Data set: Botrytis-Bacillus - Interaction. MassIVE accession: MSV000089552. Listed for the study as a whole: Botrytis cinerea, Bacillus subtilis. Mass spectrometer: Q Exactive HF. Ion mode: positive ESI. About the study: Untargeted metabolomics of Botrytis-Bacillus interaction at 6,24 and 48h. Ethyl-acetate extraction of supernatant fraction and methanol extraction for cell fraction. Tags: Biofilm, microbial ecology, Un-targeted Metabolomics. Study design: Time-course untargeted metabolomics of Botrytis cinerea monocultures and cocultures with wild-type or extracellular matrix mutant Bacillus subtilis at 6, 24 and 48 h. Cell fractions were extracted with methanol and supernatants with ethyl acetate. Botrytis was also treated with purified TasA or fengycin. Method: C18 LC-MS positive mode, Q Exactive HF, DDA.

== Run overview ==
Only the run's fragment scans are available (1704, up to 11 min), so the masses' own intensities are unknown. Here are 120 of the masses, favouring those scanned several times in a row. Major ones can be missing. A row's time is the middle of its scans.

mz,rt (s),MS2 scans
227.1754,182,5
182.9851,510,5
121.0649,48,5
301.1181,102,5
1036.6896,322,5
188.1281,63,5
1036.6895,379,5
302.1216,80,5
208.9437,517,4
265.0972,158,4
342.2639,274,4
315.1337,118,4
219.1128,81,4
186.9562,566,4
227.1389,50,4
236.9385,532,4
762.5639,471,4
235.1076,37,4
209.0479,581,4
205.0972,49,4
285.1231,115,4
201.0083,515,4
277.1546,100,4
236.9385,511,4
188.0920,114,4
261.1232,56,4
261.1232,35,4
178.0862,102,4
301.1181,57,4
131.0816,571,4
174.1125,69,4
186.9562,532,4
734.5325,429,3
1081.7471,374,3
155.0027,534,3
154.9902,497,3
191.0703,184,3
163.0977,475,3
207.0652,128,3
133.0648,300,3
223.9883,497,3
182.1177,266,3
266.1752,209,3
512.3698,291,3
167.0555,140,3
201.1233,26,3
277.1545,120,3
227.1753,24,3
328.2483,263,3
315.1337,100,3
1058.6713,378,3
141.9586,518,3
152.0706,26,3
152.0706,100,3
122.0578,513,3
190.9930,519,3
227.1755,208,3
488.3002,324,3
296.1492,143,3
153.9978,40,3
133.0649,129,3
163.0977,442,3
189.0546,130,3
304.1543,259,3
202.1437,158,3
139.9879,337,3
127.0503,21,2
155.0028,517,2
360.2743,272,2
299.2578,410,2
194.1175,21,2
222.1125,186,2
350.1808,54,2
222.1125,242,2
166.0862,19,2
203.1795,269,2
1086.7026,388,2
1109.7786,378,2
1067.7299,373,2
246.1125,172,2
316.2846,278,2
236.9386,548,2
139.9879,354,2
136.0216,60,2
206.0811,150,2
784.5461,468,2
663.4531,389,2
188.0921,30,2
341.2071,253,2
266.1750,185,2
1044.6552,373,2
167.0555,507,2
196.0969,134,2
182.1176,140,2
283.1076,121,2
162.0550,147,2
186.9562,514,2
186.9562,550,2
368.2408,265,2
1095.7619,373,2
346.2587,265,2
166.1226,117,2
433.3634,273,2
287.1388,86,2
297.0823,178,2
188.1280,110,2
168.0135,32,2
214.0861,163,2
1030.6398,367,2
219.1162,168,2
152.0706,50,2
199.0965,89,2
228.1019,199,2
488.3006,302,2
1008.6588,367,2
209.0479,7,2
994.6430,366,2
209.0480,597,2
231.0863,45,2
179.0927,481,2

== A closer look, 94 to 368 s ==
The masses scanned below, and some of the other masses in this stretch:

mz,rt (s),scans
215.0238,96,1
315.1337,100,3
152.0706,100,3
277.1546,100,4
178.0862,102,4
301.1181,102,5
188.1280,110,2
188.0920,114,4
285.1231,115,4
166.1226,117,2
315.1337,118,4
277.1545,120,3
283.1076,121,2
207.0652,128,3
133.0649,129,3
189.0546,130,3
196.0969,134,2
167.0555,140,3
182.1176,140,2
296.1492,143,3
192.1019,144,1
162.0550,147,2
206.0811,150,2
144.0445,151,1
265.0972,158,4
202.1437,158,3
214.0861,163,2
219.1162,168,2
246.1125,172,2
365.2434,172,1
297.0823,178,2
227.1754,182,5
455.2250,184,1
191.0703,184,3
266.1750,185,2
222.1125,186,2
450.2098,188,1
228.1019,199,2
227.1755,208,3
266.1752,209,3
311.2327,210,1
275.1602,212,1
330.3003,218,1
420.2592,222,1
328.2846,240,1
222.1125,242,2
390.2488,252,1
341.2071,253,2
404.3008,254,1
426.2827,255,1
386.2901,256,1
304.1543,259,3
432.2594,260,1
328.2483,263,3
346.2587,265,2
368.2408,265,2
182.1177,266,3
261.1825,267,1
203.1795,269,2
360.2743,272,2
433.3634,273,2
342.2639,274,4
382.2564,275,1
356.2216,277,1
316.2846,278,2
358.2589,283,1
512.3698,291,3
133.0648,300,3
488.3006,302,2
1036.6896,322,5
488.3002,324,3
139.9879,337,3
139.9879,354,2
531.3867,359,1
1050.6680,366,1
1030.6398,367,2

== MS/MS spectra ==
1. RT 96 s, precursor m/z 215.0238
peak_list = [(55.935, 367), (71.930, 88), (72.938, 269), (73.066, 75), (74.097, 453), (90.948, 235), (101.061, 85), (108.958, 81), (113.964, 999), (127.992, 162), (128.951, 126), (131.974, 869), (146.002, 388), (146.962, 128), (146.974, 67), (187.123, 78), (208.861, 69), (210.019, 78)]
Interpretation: Likely inorganic or metal-containing ion.

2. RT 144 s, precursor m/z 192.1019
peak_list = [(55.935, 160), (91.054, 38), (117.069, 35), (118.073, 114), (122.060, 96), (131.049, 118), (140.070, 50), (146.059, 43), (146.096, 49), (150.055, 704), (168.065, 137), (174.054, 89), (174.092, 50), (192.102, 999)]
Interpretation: Mass differences fit C3H6 to 150.055. Ion formula C11H14NO2+; adduct and structure open. This scan alone may not settle the call.

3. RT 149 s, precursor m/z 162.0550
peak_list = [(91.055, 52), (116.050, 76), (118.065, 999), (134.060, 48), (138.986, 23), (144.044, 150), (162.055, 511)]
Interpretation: Losses: H2O (water) to 144.044, CO (carbon monoxide) to 134.060, CO2 (carbon dioxide) to 118.065. Level 2: Indole-3-carboxylic acid | C9H7NO2 | [M+H]+ | O=C(O)c1c[nH]c2ccccc12. (Indoles and derivatives)

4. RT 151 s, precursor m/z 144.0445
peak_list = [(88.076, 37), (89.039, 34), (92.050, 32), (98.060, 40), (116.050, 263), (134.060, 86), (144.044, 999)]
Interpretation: Appears at about the same time as scan 3, and together they fit one molecule, C9H7NO2, as [M+H]+ there and [M+H-H2O]+ here. The ion is then C9H6NO+.

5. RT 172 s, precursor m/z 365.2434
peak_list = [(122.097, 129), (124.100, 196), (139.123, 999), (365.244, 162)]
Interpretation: Assigned product ions: 139.123 C8H15N2+, 122.097 C8H12N+. Ion formula C20H33N2O4+; adduct and structure open.

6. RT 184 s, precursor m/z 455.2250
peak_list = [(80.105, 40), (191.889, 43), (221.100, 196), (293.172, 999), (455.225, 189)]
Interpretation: Mass differences fit C6H10O5 to 293.172. Ion formula probably C21H36NaO9+.

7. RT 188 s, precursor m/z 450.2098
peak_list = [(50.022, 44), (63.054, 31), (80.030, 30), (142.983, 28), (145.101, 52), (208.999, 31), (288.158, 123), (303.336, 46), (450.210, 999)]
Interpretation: Mass differences fit C6H10O5 to 288.158. Low-mass fragments fit 145.101 C11H13+.

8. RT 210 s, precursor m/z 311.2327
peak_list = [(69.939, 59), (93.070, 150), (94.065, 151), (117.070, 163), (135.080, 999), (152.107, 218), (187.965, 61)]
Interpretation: Assigned ions: 152.107 C9H14NO+, 135.080 C9H11O+, 117.070 C9H9+. C17H31N2O3+; most likely C17H30N2O3 as [M+H]+. No structure assigned.

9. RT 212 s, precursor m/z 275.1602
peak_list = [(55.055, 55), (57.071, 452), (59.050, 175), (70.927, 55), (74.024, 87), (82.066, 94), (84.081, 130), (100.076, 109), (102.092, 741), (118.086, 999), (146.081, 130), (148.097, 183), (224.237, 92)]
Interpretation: Assigned product ions: 148.097 C6H14NO3+, 118.086 C5H12NO2+, 102.092 C5H12NO+, 57.071 C4H9+. Ion formula C12H23N2O5+; adduct and structure open. Class: Carboxylic acids and derivatives.

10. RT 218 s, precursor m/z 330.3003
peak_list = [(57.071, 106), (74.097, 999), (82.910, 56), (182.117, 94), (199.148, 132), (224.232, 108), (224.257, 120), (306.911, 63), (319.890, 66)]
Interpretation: Low-mass fragments fit 74.097 C4H12N+. Formula candidates: C19H40NO3+, score 0.24.

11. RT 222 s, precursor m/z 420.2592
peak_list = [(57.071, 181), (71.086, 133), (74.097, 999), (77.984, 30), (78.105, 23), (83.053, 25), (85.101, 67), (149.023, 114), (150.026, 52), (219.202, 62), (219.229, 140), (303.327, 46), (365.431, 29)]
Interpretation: Ion formula probably C20H38NO8+. The call may need more than this one scan.

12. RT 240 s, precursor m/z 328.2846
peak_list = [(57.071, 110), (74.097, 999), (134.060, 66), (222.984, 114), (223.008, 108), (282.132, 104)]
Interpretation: Fragments: 74.097 C4H12N+, 57.071 C4H9+. Ion formula C19H38NO3+; adduct and structure open.

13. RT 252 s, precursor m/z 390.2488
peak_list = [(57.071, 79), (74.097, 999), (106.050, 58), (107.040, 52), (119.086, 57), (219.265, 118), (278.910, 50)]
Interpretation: Fragments: 119.086 C9H11+, 106.050 C3H8NO3+, 74.097 C4H12N+, 57.071 C4H9+. Ion formula probably C19H36NO7+.

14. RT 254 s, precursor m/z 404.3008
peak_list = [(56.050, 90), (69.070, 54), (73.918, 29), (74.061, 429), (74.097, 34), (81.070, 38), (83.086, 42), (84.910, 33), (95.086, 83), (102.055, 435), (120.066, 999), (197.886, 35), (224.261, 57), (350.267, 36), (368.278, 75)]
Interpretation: Fragment formulas: 120.066 C4H10NO3+, 102.055 C4H8NO2+, 74.061 C3H8NO+, 56.050 C3H6N+. C21H42NO6+; most likely C21H41NO6 as [M+H]+. No structure assigned.

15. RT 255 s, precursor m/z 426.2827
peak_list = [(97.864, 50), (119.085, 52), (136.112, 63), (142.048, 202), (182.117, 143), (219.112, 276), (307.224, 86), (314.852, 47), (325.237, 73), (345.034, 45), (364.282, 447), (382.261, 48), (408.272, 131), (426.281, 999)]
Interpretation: Comes out with scan 14, and the two masses fit one molecule, C21H41NO6, as [M+H]+ there and [M+Na]+ here. That would make the ion C21H41NNaO6+.

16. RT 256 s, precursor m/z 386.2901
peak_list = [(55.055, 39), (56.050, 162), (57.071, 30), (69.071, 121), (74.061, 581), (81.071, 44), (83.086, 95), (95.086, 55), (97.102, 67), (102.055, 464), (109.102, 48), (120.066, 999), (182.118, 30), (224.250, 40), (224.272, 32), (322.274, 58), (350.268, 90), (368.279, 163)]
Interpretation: Elutes with scan 14, and the two masses fit one molecule, C21H41NO6, as [M+H]+ there and [M+H-H2O]+ here. So this ion is probably C21H40NO5+.

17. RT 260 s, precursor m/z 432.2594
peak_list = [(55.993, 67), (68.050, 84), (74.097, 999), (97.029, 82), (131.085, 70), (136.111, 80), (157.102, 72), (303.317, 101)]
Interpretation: Formula candidates: C21H38NO8+, score 0.80. Under C21H38NO8+: fragments: 157.102 C12H13+, 97.029 C5H5O2+.

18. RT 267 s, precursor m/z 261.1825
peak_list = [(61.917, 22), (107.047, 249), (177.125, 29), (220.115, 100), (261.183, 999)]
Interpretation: Assigned product ions: 177.125 C10H18NaO+, 107.047 C5H8NaO+. Ion formula C15H26NaO2+; adduct and structure open.

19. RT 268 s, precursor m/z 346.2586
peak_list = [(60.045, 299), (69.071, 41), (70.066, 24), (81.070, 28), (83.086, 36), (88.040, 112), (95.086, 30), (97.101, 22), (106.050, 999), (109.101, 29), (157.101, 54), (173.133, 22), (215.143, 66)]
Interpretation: Fragments: 106.050 C3H8NO3+, 88.040 C3H6NO2+, 60.045 C2H6NO+. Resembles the [M+H]+ spectrum of 3-hydroxyhexadecanoyl serine (CCCCCCCCCCCCCC(O)CC(=O)NC(CO)C(=O)O, m/z 360.2744); the precursor differs by -CH2. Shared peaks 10, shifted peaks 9. So [M+H]+ of C18H35NO5. Most simply one CH2 fewer (demethylated form or lower homolog), position undetermined. The scaffold is a hypothesis.

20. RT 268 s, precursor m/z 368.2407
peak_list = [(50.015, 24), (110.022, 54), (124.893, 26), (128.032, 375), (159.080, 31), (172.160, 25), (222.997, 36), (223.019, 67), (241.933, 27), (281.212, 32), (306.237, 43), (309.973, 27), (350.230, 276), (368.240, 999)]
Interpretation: Elutes with scan 19, and together they fit one molecule, C18H35NO5, as [M+H]+ there and [M+Na]+ here. So this ion is probably C18H35NNaO5+.

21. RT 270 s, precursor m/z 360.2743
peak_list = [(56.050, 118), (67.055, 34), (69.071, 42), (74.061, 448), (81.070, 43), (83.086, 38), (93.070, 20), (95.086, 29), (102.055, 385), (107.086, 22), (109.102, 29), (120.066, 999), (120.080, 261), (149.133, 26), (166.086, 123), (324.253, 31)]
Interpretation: Assigned ions: 166.086 C9H12NO2+, 120.080 C8H10N+, 120.066 C4H10NO3+, 102.055 C4H8NO2+, 74.061 C3H8NO+, 56.050 C3H6N+. C19H38NO5+; most likely C19H37NO5 as [M+H]+. No structure assigned. Class: Carboxylic acids and derivatives.
Structure candidates for C19H37NO5 [M+H]+, most likely first: CC(O)C(NC(=O)CCCCCCCCCCCCCCO)C(=O)O (in silico) 14% | CCCCCCC(O)CCCCCCCC(=O)NC(C(=O)O)C(C)O (in silico) 5% | none of these 81%

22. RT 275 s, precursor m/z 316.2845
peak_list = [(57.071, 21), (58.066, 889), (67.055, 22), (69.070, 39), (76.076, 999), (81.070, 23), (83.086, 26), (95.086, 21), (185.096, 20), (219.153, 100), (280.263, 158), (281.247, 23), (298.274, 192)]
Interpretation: Fragments: 280.263 C18H34NO+, 76.076 C3H10NO+, 58.066 C3H8N+. C18H38NO3+; most likely C18H37NO3 as [M+H]+. No structure assigned. Class: Fatty Acyls.
Structure candidates for C18H37NO3 [M+H]+, most likely first: CC(O)CNC(=O)CCCCCCCCCCCCCCO (in silico) 14% | none of these 86%

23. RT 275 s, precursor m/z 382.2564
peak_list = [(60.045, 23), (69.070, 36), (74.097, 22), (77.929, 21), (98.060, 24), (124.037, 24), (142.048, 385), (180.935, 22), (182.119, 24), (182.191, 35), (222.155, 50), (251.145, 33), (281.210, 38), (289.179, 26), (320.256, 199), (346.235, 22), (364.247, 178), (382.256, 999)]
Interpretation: Comes out with scan 21, and together they fit one molecule, C19H37NO5, as [M+H]+ there and [M+Na]+ here. That would make the ion C19H37NNaO5+.
Structure candidates for C19H37NO5 [M+Na]+, most likely first: CCCCCCCCCCCCC(O)CC(=O)NC(C(=O)O)C(C)O (in silico) 14% | none of these 86%

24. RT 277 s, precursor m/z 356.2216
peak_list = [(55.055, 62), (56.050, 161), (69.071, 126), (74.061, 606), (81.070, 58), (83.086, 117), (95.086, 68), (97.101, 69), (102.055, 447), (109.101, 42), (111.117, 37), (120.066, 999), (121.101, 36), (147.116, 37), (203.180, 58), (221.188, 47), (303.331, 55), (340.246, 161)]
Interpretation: Assigned product ions: 120.066 C4H10NO3+, 102.055 C4H8NO2+, 74.061 C3H8NO+, 56.050 C3H6N+. Ion formula probably C22H30NO3+.

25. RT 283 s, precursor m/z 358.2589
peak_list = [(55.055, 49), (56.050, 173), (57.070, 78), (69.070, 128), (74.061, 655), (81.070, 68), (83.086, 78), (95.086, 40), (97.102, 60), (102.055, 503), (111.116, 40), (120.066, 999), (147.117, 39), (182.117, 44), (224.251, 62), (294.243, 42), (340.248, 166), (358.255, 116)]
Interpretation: Assigned ions: 120.066 C4H10NO3+, 74.061 C3H8NO+. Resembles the [M+H]+ spectrum of 3-hydroxytetradecanoyl threonine (CCCCCCCCCCCC(O)CC(=O)NC(C(=O)O)C(C)O, m/z 346.2588); the precursor differs by +C. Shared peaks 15, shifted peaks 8. Ion C19H36NO5+, neutral C19H35NO5.

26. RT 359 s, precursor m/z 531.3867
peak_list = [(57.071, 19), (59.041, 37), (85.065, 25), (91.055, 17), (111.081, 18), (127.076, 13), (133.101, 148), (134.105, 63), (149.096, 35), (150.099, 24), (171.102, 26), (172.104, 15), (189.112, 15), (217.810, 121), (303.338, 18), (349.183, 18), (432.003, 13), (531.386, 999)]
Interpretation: C27H56NaO8+; most likely C27H56O8 as [M+Na]+. No structure assigned. Class: Organooxygen compounds. Another ion of the same compound would help confirm this.

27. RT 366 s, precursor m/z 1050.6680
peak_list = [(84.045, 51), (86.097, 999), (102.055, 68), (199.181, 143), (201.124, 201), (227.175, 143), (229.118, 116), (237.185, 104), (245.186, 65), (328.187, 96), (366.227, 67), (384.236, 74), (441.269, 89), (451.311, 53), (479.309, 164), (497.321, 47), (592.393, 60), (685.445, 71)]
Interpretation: Assigned product ions: 479.309 C21H43N4O8+, 201.124 C9H17N2O3+, 199.181 C11H23N2O+, 86.097 C5H12N+. Level 3: related to the [M+H]+ ion of Surfactin A, CC(C)CCCCCCCC1CC(=O)NC(CCC(=O)O)C(=O)NC(CC(C)C)C(=O)NC(CC(C)C)C(=O)NC(C(C)C)C(=O)NC(CC(=O)O)C(=O)NC(CC(C)C)C(=O)NC(CC(C)C)C(=O)O1, with +C2H2O (+42.0106 Da). (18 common, 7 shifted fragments) Formula C53H91N7O14, [M+H]+. Treat the relationship as a lead only.

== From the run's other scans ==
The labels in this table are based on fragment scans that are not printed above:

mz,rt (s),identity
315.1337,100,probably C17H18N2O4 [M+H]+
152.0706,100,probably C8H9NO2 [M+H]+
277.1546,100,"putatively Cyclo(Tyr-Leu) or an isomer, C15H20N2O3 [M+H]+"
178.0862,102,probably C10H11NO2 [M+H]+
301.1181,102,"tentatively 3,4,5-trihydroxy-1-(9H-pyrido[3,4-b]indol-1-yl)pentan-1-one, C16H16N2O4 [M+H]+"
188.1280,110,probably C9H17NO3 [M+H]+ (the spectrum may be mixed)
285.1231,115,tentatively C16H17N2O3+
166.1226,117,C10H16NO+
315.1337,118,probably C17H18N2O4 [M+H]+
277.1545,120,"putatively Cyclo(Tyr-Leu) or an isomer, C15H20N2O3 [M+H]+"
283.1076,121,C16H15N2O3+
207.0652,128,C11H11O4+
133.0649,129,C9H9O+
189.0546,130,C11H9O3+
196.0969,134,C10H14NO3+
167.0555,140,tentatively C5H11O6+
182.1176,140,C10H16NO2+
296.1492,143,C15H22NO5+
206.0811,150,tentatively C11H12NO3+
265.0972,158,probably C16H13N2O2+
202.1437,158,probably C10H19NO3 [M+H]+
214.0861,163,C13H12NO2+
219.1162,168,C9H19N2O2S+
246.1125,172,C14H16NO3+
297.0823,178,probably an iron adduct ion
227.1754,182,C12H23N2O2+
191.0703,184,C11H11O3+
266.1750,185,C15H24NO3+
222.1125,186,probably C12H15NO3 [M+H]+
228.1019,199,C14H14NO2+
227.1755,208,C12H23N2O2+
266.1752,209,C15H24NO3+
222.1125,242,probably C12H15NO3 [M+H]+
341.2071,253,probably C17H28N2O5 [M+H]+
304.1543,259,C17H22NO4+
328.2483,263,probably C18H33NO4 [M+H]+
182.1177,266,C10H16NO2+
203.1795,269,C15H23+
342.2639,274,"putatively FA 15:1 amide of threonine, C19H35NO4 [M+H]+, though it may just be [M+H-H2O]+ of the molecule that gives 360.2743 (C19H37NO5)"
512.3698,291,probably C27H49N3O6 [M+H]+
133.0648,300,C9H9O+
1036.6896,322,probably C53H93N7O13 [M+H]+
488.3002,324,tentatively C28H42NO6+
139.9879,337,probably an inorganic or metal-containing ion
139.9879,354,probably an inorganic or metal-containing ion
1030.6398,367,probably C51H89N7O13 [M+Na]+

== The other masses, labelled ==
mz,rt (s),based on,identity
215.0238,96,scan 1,probably an inorganic or metal-containing ion
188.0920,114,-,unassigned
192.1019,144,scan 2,probably C11H14NO2+
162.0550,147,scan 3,"putatively Indole-3-carboxylic acid, C9H7NO2 [M+H]+"
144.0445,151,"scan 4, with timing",probably [M+H-H2O]+ of the molecule that gives 162.0550 (putatively Indole-3-carboxylic acid)
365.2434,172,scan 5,C20H33N2O4+
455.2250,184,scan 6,tentatively C21H36NaO9+
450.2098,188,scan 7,unassigned
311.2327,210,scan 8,probably C17H30N2O3 [M+H]+
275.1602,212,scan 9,C12H23N2O5+
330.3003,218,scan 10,unassigned
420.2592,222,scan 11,tentatively C20H38NO8+
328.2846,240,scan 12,C19H38NO3+
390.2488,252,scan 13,tentatively C19H36NO7+
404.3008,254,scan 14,probably C21H41NO6 [M+H]+
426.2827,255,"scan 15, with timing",probably [M+Na]+ of the molecule that gives 404.3008 (C21H41NO6)
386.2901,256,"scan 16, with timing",probably [M+H-H2O]+ of the molecule that gives 404.3008 (C21H41NO6)
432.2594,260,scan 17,unassigned
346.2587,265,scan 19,probably C18H35NO5 [M+H]+
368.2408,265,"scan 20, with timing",probably [M+Na]+ of the molecule that gives 346.2587 (C18H35NO5)
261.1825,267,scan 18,C15H26NaO2+
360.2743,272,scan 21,probably C19H37NO5 [M+H]+
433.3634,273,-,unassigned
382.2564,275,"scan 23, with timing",probably [M+Na]+ of the molecule that gives 360.2743 (C19H37NO5)
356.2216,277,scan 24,tentatively C22H30NO3+
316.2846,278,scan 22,probably C18H37NO3 [M+H]+
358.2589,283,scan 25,probably C19H35NO5 [M+H]+
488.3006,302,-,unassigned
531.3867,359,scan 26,probably C27H56O8 [M+Na]+
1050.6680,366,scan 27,probably C53H91N7O14 [M+H]+

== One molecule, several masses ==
- At 147 s, 2 masses probably come from one molecule, putatively Indole-3-carboxylic acid (C9H7NO2): 162.0550 [M+H]+ and 144.0445 [M+H-H2O]+.
- At 254 s, 3 masses probably come from one molecule, C21H41NO6: 404.3008 [M+H]+, 426.2827 [M+Na]+ and 386.2901 [M+H-H2O]+.
- At 265 s, 2 masses probably come from one molecule, C18H35NO5: 346.2587 [M+H]+ and 368.2408 [M+Na]+.
- At 272 s, 2 masses probably come from one molecule, C19H37NO5: 360.2743 [M+H]+ and 382.2564 [M+Na]+.